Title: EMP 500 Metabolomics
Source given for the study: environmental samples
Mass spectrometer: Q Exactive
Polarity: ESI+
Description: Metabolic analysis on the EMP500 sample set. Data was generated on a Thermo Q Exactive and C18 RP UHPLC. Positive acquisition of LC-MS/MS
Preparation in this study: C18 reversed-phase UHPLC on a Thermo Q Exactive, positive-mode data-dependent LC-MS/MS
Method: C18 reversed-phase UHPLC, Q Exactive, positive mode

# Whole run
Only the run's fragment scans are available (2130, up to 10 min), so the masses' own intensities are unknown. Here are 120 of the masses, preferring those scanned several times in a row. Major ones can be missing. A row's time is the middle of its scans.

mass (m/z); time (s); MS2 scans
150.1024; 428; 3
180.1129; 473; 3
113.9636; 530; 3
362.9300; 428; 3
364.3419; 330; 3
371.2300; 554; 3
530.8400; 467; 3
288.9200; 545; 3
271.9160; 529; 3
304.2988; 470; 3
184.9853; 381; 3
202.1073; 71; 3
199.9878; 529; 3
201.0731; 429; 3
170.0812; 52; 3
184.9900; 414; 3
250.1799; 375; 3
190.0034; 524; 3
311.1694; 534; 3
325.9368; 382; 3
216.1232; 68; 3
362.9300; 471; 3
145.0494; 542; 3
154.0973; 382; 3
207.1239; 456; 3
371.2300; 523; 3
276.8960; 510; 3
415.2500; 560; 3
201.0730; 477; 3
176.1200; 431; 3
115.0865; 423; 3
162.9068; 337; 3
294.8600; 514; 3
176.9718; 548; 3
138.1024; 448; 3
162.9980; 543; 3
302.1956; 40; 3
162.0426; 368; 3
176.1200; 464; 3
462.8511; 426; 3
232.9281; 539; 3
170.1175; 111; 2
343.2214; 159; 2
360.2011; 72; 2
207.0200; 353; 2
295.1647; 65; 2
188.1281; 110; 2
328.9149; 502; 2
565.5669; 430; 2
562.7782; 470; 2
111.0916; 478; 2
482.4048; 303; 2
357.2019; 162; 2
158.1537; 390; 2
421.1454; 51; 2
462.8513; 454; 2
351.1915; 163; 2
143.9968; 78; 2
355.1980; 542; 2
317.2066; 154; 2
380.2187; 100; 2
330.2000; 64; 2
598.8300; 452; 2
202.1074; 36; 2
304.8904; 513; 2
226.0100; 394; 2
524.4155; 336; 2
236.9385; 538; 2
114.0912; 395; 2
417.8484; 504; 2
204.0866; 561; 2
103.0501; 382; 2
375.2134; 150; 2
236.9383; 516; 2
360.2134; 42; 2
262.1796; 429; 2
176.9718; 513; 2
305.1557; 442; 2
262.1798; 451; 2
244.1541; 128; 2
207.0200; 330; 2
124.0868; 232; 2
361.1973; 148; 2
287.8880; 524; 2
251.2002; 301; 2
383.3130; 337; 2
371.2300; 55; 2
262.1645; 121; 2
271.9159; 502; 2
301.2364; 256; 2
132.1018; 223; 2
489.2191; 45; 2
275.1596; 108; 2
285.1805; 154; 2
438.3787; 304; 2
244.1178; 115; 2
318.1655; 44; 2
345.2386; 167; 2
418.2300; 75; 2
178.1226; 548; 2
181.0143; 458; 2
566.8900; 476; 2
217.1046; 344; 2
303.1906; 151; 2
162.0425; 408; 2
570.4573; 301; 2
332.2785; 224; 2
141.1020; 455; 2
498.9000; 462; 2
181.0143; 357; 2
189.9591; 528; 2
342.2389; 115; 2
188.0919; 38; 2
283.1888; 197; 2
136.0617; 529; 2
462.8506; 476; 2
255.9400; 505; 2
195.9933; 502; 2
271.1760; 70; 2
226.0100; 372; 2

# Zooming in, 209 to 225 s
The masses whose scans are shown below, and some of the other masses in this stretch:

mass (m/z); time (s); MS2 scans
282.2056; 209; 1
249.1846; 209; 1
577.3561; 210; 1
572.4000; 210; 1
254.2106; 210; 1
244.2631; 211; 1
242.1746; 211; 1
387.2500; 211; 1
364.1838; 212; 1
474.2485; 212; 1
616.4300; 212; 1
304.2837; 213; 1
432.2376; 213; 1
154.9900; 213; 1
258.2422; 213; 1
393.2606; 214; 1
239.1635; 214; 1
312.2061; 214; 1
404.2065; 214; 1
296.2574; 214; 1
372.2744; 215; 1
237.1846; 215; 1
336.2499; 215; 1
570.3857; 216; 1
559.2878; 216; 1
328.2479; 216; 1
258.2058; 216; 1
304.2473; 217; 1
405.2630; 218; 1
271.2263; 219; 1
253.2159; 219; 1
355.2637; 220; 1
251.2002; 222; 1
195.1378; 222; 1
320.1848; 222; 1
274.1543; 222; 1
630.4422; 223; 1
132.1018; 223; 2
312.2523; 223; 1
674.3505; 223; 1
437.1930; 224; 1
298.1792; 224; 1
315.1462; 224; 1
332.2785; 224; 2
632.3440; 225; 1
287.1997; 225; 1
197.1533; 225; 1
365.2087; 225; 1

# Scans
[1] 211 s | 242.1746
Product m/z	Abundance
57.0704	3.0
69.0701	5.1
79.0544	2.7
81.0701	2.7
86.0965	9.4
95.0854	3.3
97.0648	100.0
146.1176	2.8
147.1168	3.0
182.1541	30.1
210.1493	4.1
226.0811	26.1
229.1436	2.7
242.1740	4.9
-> Likely formula C13H23NO3 ([M+H]+, ion C13H24NO3+). Estimated probability 0.86.
Peak assignments:
- m/z 69.0701 C5H9+
- m/z 86.0965 C5H12N+
- m/z 97.0648 C6H9O+
- m/z 182.1541 C11H20NO+ (loss of C2H4O2)
- m/z 210.1493 C12H20NO2+ (loss of CH4O)
- m/z 242.1740 C13H24NO3+ (precursor)
Structure candidates for C13H23NO3 [M+H]+, most likely first:
- CCCC=CC(=O)NC(C(=O)OC)C(C)CC: 0.14
- something else: 0.86

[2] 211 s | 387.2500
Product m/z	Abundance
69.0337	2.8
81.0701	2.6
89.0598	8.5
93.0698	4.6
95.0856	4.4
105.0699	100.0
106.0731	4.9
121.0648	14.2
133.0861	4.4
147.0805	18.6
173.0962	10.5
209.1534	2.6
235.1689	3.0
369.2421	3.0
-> Tentative composition C22H36NaO4+. Another ion of the same compound would help confirm this. Estimated probability 0.84.
Peak assignments:
- m/z 93.0698 C7H9+
- m/z 95.0856 C7H11+
- m/z 105.0699 C8H9+
- m/z 121.0648 C8H9O+
- m/z 147.0805 C10H11O+
- m/z 173.0962 C12H13O+

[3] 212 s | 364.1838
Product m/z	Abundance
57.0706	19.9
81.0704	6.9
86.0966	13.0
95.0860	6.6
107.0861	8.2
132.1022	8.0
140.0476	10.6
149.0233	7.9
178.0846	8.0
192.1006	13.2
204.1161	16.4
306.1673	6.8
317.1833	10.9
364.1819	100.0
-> Small ions: 132.1022 C6H14NO2+, 107.0861 C8H11+, 95.0860 C7H11+, 86.0966 C5H12N+, 81.0704 C6H9+, 57.0706 C4H9+. Commonly read as 86.0966 (leucine or isoleucine immonium), though other structures fit.

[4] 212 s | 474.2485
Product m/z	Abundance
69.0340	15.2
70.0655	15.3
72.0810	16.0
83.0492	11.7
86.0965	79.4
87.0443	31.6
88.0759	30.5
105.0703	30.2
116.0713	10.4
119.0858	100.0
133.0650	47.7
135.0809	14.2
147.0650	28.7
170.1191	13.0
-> Candidate ion formulas, none certain: C26H36NO7+, score 0.78; C19H41NO10P+, score 0.11. Under C26H36NO7+: peaks explained: 147.0650 C6H11O4+, 135.0809 C9H11O+, 133.0650 C9H9O+, 119.0858 C9H11+, 105.0703 C8H9+, 87.0443 C4H7O2+, 83.0492 C5H7O+, 69.0340 C4H5O+.

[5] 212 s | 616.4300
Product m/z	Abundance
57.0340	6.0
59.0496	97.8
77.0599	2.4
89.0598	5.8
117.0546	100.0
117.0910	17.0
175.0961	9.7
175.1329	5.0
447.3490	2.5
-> Likely formula C29H58O12 ([M+NH4]+, ion C29H62NO12+). Estimated probability 0.81.
Peak assignments:
- m/z 57.0340 C3H5O+
- m/z 59.0496 C3H7O+
- m/z 89.0598 C4H9O2+
- m/z 117.0546 C5H9O3+
- m/z 117.0910 C6H13O2+
- m/z 175.0961 C8H15O4+
- m/z 175.1329 C9H19O3+
Structure candidates for C29H58O12 [M+NH4]+, most likely first:
- CC(O)COC(C)COC(C)COC(C)COC(C)COC(C)COC(C)COC(C)COC(C)COCC(=O)O (in silico): 0.14
- CC(CO)OCC(C)OCC(C)OCC(C)OCC(C)OCC(C)OCC(C)OCC(C)OCC(C)OCC(=O)O (in silico): 0.04
- something else: 0.82

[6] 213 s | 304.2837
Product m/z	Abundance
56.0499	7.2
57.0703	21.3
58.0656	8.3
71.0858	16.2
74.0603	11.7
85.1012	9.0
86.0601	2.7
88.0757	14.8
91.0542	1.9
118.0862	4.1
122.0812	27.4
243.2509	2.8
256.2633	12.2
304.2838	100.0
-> Likely formula C17H37NO3 ([M+H]+, ion C17H38NO3+). Estimated probability 0.83.
Peak assignments:
- m/z 56.0499 C3H6N+
- m/z 57.0703 C4H9+
- m/z 58.0656 C3H8N+
- m/z 71.0858 C5H11+
- m/z 74.0603 C3H8NO+
- m/z 85.1012 C6H13+
- m/z 86.0601 C4H8NO+
- m/z 88.0757 C4H10NO+
- m/z 91.0542 C7H7+
- m/z 118.0862 C5H12NO2+
- m/z 122.0812 C4H12NO3+
- m/z 256.2633 C16H34NO+ (loss of CH4O2)
- m/z 304.2838 C17H38NO3+ (precursor)
Structure candidates for C17H37NO3 [M+H]+, most likely first:
- N,N-bis(2-hydroxyethyl)tridecan-1-amine oxide, CCCCCCCCCCCCC[N+]([O-])(CCO)CCO: 0.49
- something else: 0.51

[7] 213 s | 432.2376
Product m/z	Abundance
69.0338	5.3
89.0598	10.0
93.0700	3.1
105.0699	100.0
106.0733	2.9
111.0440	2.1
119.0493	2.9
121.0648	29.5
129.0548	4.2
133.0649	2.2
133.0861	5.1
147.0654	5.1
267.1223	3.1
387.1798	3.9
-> Likely formula C24H30O6 ([M+NH4]+, ion C24H34NO6+). Estimated probability 0.73.
Peak assignments:
- m/z 69.0338 C4H5O+
- m/z 105.0699 C8H9+
- m/z 121.0648 C8H9O+
- m/z 129.0548 C6H9O3+
- m/z 147.0654 C6H11O4+
Structure candidates for C24H30O6 [M+NH4]+, most likely first:
- Cc1ccc(C2OC3COC(c4ccc(C(C)C)cc4)OC3C(C(O)CO)O2)cc1 (in silico): 0.11
- something else: 0.89

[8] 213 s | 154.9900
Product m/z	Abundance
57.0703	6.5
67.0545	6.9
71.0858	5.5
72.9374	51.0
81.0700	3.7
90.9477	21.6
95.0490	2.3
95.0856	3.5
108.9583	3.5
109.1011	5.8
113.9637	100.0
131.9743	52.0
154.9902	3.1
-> Likely inorganic or metal-containing ion. Estimated probability 0.80.

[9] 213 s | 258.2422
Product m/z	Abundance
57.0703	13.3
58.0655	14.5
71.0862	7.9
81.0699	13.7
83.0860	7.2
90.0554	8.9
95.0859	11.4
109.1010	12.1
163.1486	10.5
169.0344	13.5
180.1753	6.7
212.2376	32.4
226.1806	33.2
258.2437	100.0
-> The ion is C15H32NO2+. Estimated probability 0.91.
Peak assignments:
- m/z 57.0703 C4H9+
- m/z 58.0655 C3H8N+
- m/z 71.0862 C5H11+
- m/z 81.0699 C6H9+
- m/z 83.0860 C6H11+
- m/z 90.0554 C3H8NO2+
- m/z 95.0859 C7H11+
- m/z 109.1010 C8H13+
- m/z 163.1486 C12H19+
- m/z 180.1753 C12H22N+
- m/z 212.2376 C14H30N+ (loss of CH2O2)
- m/z 258.2437 C15H32NO2+ (precursor)

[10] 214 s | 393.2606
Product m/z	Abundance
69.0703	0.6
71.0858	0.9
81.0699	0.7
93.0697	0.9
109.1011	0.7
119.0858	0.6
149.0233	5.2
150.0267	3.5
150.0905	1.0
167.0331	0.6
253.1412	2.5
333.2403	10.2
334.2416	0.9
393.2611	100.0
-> Likely formula C21H38O5 ([M+Na]+, ion C21H38NaO5+). Estimated probability 0.97.
Peak assignments:
- m/z 69.0703 C5H9+
- m/z 71.0858 C5H11+
- m/z 81.0699 C6H9+
- m/z 93.0697 C7H9+
- m/z 109.1011 C8H13+
- m/z 119.0858 C9H11+
- m/z 253.1412 C12H22NaO4+
- m/z 333.2403 C19H34NaO3+ (loss of C2H4O2)
- m/z 393.2611 C21H38NaO5+ (precursor)
Structure candidates for C21H38O5 [M+Na]+, most likely first:
- 1,4r-diacetoxy-2r-hydroxy-n-heptadeca-16-ene, C=CCCCCCCCCCCCC(CC(O)COC(C)=O)OC(C)=O: 0.05
- [(2R,4R)-2-acetyloxy-1-hydroxyheptadec-16-en-4-yl] acetate, C=CCCCCCCCCCCCC(CC(CO)OC(C)=O)OC(C)=O: 0.03
- something else: 0.92

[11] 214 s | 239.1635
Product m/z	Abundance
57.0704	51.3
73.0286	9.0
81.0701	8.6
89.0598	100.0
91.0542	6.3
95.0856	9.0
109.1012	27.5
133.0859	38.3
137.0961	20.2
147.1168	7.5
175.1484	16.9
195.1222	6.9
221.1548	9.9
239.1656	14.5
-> The ion is C14H23O3+. Estimated probability 1.00.
Peak assignments:
- m/z 57.0704 C4H9+
- m/z 73.0286 C3H5O2+
- m/z 81.0701 C6H9+
- m/z 91.0542 C7H7+
- m/z 95.0856 C7H11+
- m/z 109.1012 C8H13+
- m/z 137.0961 C9H13O+
- m/z 147.1168 C11H15+ (loss of C3H8O3)
- m/z 175.1484 C13H19+ (loss of CH2O2 + H2O)
- m/z 221.1548 C14H21O2+ (loss of H2O)
- m/z 239.1656 C14H23O3+ (precursor)

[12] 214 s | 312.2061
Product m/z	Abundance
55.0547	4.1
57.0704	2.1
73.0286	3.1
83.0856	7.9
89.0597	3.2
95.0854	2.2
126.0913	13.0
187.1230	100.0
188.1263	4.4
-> The ion is C19H26N3O+. Estimated probability 0.99.
Peak assignments:
- m/z 55.0547 C4H7+
- m/z 83.0856 C6H11+
- m/z 126.0913 C7H12NO+
- m/z 187.1230 C12H15N2+

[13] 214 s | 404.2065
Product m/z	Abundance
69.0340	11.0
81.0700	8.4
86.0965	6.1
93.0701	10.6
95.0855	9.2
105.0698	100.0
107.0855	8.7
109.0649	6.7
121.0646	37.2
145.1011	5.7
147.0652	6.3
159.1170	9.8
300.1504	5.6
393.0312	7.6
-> Likely formula C22H26O6 ([M+NH4]+, ion C22H30NO6+). Estimated probability 0.92.
Peak assignments:
- m/z 69.0340 C4H5O+
- m/z 81.0700 C6H9+
- m/z 93.0701 C7H9+
- m/z 95.0855 C7H11+
- m/z 105.0698 C8H9+
- m/z 107.0855 C8H11+
- m/z 109.0649 C7H9O+
- m/z 121.0646 C8H9O+
- m/z 145.1011 C11H13+
- m/z 147.0652 C6H11O4+
- m/z 159.1170 C12H15+
Structure candidates for C22H26O6 [M+NH4]+, most likely first:
- Cc1ccc(C2OC3COC(c4ccc(C)cc4)OC3C(C(O)CO)O2)cc1: 0.19
- Cc1ccc(C2OCC(C(O)C(O)C3COC(c4ccc(C)cc4)O3)O2)cc1: 0.10
- Cc1ccc(C2OCC(C3OC(c4ccc(C)cc4)OC3C(O)CO)O2)cc1: 0.06
- Cc1cccc(C2OC3COC(c4cccc(C)c4)OC3C(C(O)CO)O2)c1: 0.05
- Cc1ccccc1C1OC2COC(c3ccccc3C)OC2C(C(O)CO)O1: 0.04
- something else: 0.56

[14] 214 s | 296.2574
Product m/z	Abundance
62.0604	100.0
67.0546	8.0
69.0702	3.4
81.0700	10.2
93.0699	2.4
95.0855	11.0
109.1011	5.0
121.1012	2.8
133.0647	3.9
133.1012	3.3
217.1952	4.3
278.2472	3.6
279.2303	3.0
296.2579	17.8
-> NAE 16:2, C18H33NO2, [M+H]+; N-acylethanolamine by its class-specific fragments. Double-bond position and branching are not determined.
Peak assignments:
- m/z 62.0604 C2H8NO+
- m/z 67.0546 C5H7+
- m/z 81.0700 C6H9+
- m/z 95.0855 C7H11+
- m/z 109.1011 C8H13+
- m/z 217.1952 C16H25+
- m/z 296.2579 C18H34NO2+ (precursor)

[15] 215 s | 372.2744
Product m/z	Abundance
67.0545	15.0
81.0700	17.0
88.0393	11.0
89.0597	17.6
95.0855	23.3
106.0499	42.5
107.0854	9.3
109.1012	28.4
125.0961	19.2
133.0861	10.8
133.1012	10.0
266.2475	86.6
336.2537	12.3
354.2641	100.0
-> Likely formula C20H37NO5 ([M+H]+, ion C20H38NO5+). Estimated probability 0.94.
Peak assignments:
- m/z 67.0545 C5H7+
- m/z 81.0700 C6H9+
- m/z 88.0393 C3H6NO2+
- m/z 95.0855 C7H11+
- m/z 106.0499 C3H8NO3+
- m/z 107.0854 C8H11+
- m/z 109.1012 C8H13+
- m/z 125.0961 C8H13O+
- m/z 133.1012 C10H13+
- m/z 266.2475 C17H32NO+
- m/z 336.2537 C20H34NO3+ (loss of 2 H2O)
- m/z 354.2641 C20H36NO4+ (loss of H2O)

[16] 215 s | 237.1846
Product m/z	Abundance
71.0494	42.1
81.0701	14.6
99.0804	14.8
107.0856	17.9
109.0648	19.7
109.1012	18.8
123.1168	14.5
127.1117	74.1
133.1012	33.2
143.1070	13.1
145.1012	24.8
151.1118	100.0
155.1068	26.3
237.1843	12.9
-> The ion is C15H25O2+. Estimated probability 1.00.
Peak assignments:
- m/z 71.0494 C4H7O+
- m/z 81.0701 C6H9+
- m/z 99.0804 C6H11O+
- m/z 107.0856 C8H11+
- m/z 109.0648 C7H9O+
- m/z 109.1012 C8H13+
- m/z 123.1168 C9H15+
- m/z 127.1117 C8H15O+
- m/z 133.1012 C10H13+
- m/z 143.1070 C8H15O2+ (loss of C7H10)
- m/z 151.1118 C10H15O+ (loss of C5H10O)
- m/z 155.1068 C9H15O2+ (loss of C6H10)
- m/z 237.1843 C15H25O2+ (precursor)

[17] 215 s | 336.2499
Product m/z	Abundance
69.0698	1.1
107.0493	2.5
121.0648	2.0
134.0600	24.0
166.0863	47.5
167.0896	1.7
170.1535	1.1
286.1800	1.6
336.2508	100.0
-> Tentative composition C18H35NNaO3+. Another ion of the same compound would help confirm this.

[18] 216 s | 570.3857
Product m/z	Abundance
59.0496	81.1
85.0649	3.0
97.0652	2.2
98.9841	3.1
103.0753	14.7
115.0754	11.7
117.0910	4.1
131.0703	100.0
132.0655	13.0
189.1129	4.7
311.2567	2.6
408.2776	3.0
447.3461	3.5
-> Tentative composition C27H56NO11+. Estimated probability 0.76.
Peak assignments:
- m/z 59.0496 C3H7O+
- m/z 103.0753 C5H11O2+
- m/z 115.0754 C6H11O2+
- m/z 117.0910 C6H13O2+
- m/z 131.0703 C6H11O3+
- m/z 189.1129 C9H17O4+

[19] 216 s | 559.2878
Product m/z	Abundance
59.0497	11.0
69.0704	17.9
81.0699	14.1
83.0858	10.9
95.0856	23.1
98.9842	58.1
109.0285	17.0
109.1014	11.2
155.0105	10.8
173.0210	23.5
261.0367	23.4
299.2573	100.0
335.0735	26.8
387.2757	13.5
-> Tentatively the lipid LPI 15:0 (C24H47O12P, [M+H]+). Estimated probability 0.59.
Peak assignments:
- m/z 59.0497 C3H7O+
- m/z 69.0704 C5H9+
- m/z 81.0699 C6H9+
- m/z 83.0858 C6H11+
- m/z 95.0856 C7H11+
- m/z 98.9842 H4O4P+
- m/z 109.0285 C6H5O2+
- m/z 109.1014 C8H13+
- m/z 155.0105 C3H8O5P+
- m/z 173.0210 C3H10O6P+
- m/z 261.0367 C6H14O9P+
- m/z 299.2573 C18H35O3+
- m/z 335.0735 C9H20O11P+
- m/z 387.2757 C21H39O6+

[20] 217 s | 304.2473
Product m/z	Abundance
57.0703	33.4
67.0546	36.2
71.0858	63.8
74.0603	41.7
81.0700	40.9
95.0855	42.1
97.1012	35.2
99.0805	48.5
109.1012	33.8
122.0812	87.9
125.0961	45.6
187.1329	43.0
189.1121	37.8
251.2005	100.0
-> The ion is C16H34NO4+. Estimated probability 0.99.
Peak assignments:
- m/z 57.0703 C4H9+
- m/z 67.0546 C5H7+
- m/z 71.0858 C5H11+
- m/z 81.0700 C6H9+
- m/z 95.0855 C7H11+
- m/z 97.1012 C7H13+
- m/z 99.0805 C6H11O+
- m/z 109.1012 C8H13+
- m/z 125.0961 C8H13O+
- m/z 187.1329 C10H19O3+
- m/z 189.1121 C9H17O4+
- m/z 251.2005 C16H27O2+ (loss of 2 H2O + NH3)

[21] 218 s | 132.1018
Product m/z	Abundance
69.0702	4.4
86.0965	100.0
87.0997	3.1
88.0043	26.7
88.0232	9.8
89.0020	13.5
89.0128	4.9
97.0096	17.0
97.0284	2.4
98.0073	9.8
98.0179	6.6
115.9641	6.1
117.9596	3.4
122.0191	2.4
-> Likely formula C6H13NO2 ([M+H]+, ion C6H14NO2+). Estimated probability 0.98.
Peak assignments:
- m/z 69.0702 C5H9+ (loss of CH5NO2)
- m/z 86.0965 C5H12N+ (loss of CH2O2)
Structure candidates for C6H13NO2 [M+H]+, most likely first:
- Leucine, CC(C)CC(N)C(=O)O: 0.13
- Isoleucine, CCC(C)C(N)C(=O)O: 0.06
- Norleucine, CCCCC(N)C(=O)O: 0.04
- something else: 0.77

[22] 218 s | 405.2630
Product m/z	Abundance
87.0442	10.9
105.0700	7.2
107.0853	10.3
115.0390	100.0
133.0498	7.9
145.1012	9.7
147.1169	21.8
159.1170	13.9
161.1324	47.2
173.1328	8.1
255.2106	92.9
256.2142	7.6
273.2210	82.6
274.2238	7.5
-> Likely formula C24H36O5 ([M+H]+, ion C24H37O5+). Estimated probability 0.96.
Peak assignments:
- m/z 87.0442 C4H7O2+
- m/z 105.0700 C8H9+
- m/z 107.0853 C8H11+
- m/z 115.0390 C5H7O3+
- m/z 133.0498 C5H9O4+
- m/z 145.1012 C11H13+
- m/z 147.1169 C11H15+
- m/z 159.1170 C12H15+
- m/z 161.1324 C12H17+
- m/z 173.1328 C13H17+
- m/z 255.2106 C19H27+
- m/z 273.2210 C19H29O+

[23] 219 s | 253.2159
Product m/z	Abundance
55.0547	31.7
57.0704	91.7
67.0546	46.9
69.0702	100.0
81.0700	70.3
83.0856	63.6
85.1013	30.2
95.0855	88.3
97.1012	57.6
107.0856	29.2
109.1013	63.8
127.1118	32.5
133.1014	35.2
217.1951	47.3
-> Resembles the [M+H]+ spectrum of FA 18:1 (m/z 283.2632); the precursor differs by -C2H6. That gives C16H28O2 ([M+H]+). Treat the relationship as a lead only.
Peak assignments:
- m/z 55.0547 C4H7+
- m/z 57.0704 C4H9+
- m/z 67.0546 C5H7+
- m/z 69.0702 C5H9+
- m/z 81.0700 C6H9+
- m/z 83.0856 C6H11+
- m/z 85.1013 C6H13+
- m/z 95.0855 C7H11+
- m/z 97.1012 C7H13+
- m/z 107.0856 C8H11+
- m/z 109.1013 C8H13+
- m/z 127.1118 C8H15O+
- m/z 133.1014 C10H13+
- m/z 217.1951 C16H25+ (loss of 2 H2O)

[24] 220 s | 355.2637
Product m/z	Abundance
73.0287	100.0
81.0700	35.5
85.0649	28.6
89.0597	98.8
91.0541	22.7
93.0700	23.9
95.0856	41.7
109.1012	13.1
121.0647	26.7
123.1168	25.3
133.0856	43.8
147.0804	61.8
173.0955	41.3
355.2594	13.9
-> Tentative composition C24H35O2+. Estimated probability 0.56.
Peak assignments:
- m/z 73.0287 C3H5O2+
- m/z 81.0700 C6H9+
- m/z 85.0649 C5H9O+
- m/z 91.0541 C7H7+
- m/z 93.0700 C7H9+
- m/z 95.0856 C7H11+
- m/z 109.1012 C8H13+
- m/z 121.0647 C8H9O+
- m/z 123.1168 C9H15+
- m/z 147.0804 C10H11O+
- m/z 173.0955 C12H13O+
- m/z 355.2594 C24H35O2+ (precursor)

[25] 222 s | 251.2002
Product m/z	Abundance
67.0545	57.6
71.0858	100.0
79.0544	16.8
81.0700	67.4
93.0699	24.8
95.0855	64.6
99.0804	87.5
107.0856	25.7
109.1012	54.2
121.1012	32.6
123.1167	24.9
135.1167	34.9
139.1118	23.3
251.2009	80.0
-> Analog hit: FA 18:2;O | [M+H-H2O]+ | delta -28.0313 | -C2H4. Ion formula C16H27O2+. The link is tentative.
Peak assignments:
- m/z 67.0545 C5H7+
- m/z 71.0858 C5H11+
- m/z 79.0544 C6H7+
- m/z 81.0700 C6H9+
- m/z 93.0699 C7H9+
- m/z 95.0855 C7H11+
- m/z 99.0804 C6H11O+
- m/z 107.0856 C8H11+
- m/z 109.1012 C8H13+
- m/z 121.1012 C9H13+
- m/z 123.1167 C9H15+
- m/z 135.1167 C10H15+
- m/z 251.2009 C16H27O2+ (precursor)

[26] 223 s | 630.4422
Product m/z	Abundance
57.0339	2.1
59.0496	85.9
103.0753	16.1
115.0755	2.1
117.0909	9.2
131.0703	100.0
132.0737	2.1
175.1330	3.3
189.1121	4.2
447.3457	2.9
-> Likely formula C30H60O12 ([M+NH4]+, ion C30H64NO12+). Estimated probability 0.96.
Peak assignments:
- m/z 59.0496 C3H7O+
- m/z 103.0753 C5H11O2+
- m/z 117.0909 C6H13O2+
- m/z 131.0703 C6H11O3+
- m/z 189.1121 C9H17O4+
Structure candidates for C30H60O12 [M+NH4]+, most likely first:
- CC(O)COC(C)COC(C)COC(C)COC(C)COC(C)COC(C)COC(C)COC(C)COC(C)C(=O)O (in silico): 0.11
- CC(O)COC(C)COC(C)COC(C)COC(C)COC(C)COC(C)COC(C)COC(C)COCCC(=O)O: 0.04
- something else: 0.85

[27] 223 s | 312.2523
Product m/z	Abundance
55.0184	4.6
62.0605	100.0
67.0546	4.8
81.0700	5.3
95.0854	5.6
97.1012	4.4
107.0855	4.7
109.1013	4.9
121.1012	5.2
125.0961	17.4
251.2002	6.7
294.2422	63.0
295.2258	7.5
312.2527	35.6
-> Tentatively the lipid NAE 16:2;O (C18H33NO3, [M+H]+). Estimated probability 0.59.
Peak assignments:
- m/z 55.0184 C3H3O+
- m/z 62.0605 C2H8NO+
- m/z 67.0546 C5H7+
- m/z 81.0700 C6H9+
- m/z 95.0854 C7H11+
- m/z 97.1012 C7H13+
- m/z 107.0855 C8H11+
- m/z 109.1013 C8H13+
- m/z 121.1012 C9H13+
- m/z 125.0961 C8H13O+
- m/z 251.2002 C16H27O2+ (loss of C2H7NO)
- m/z 294.2422 C18H32NO2+ (loss of H2O)
- m/z 295.2258 C18H31O3+ (loss of NH3)
- m/z 312.2527 C18H34NO3+ (precursor)

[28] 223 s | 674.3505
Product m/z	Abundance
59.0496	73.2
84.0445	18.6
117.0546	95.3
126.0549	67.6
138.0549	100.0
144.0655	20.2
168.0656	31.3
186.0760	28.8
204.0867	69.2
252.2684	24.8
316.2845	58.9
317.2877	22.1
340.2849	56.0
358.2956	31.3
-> Small ions: 144.0655 C6H10NO3+, 117.0546 C5H9O3+, 84.0445 C4H6NO+, 59.0496 C3H7O+. Commonly read as 84.0445 (glutamate or glutamine fragment), though other structures fit.

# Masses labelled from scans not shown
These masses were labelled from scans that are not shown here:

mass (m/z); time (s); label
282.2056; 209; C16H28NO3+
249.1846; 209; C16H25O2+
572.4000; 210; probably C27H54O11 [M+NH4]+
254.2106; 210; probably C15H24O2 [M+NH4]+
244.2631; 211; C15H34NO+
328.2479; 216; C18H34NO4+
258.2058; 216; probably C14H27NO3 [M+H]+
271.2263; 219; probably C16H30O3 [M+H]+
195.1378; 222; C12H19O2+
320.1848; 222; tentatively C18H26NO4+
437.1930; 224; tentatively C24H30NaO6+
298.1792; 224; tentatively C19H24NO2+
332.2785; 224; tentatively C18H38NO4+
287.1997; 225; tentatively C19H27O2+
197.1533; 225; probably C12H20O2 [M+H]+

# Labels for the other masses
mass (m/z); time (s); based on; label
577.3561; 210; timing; probably [M+Na]+ of the molecule that gives 572.4000 (C27H54O11)
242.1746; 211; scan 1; probably C13H23NO3 [M+H]+
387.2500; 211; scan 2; tentatively C22H36NaO4+
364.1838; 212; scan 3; unknown
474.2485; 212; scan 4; unknown
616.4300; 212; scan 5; probably C29H58O12 [M+NH4]+
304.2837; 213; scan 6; probably C17H37NO3 [M+H]+
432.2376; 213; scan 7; probably C24H30O6 [M+NH4]+
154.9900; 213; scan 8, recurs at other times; probably an inorganic or metal-containing ion (perhaps background, or a peak's tail)
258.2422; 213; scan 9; C15H32NO2+
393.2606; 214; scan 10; probably C21H38O5 [M+Na]+
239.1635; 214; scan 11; C14H23O3+
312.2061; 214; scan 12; C19H26N3O+
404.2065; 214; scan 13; probably C22H26O6 [M+NH4]+
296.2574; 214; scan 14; NAE 16:2, C18H33NO2 [M+H]+
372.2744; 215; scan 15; probably C20H37NO5 [M+H]+
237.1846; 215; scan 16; C15H25O2+
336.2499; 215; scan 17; tentatively C18H35NNaO3+
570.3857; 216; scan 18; tentatively C27H56NO11+
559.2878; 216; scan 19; tentatively LPI 15:0, C24H47O12P [M+H]+
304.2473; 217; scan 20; C16H34NO4+
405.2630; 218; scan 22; probably C24H36O5 [M+H]+
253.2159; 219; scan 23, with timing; probably [M+H-H2O]+ of the molecule that gives 271.2263 (C16H30O3)
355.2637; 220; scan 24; tentatively C24H35O2+
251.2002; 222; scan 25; C16H27O2+
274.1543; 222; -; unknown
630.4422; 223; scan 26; probably C30H60O12 [M+NH4]+
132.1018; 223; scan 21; probably C6H13NO2 [M+H]+
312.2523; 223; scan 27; tentatively NAE 16:2;O, C18H33NO3 [M+H]+
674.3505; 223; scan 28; unknown
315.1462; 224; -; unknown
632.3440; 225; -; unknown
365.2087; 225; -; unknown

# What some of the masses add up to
- At 210 s, 2 masses probably come from one molecule, C27H54O11: 572.4000 [M+NH4]+ and 577.3561 [M+Na]+.
- At 219 s, 2 masses probably come from one molecule, C16H30O3: 271.2263 [M+H]+ and 253.2159 [M+H-H2O]+.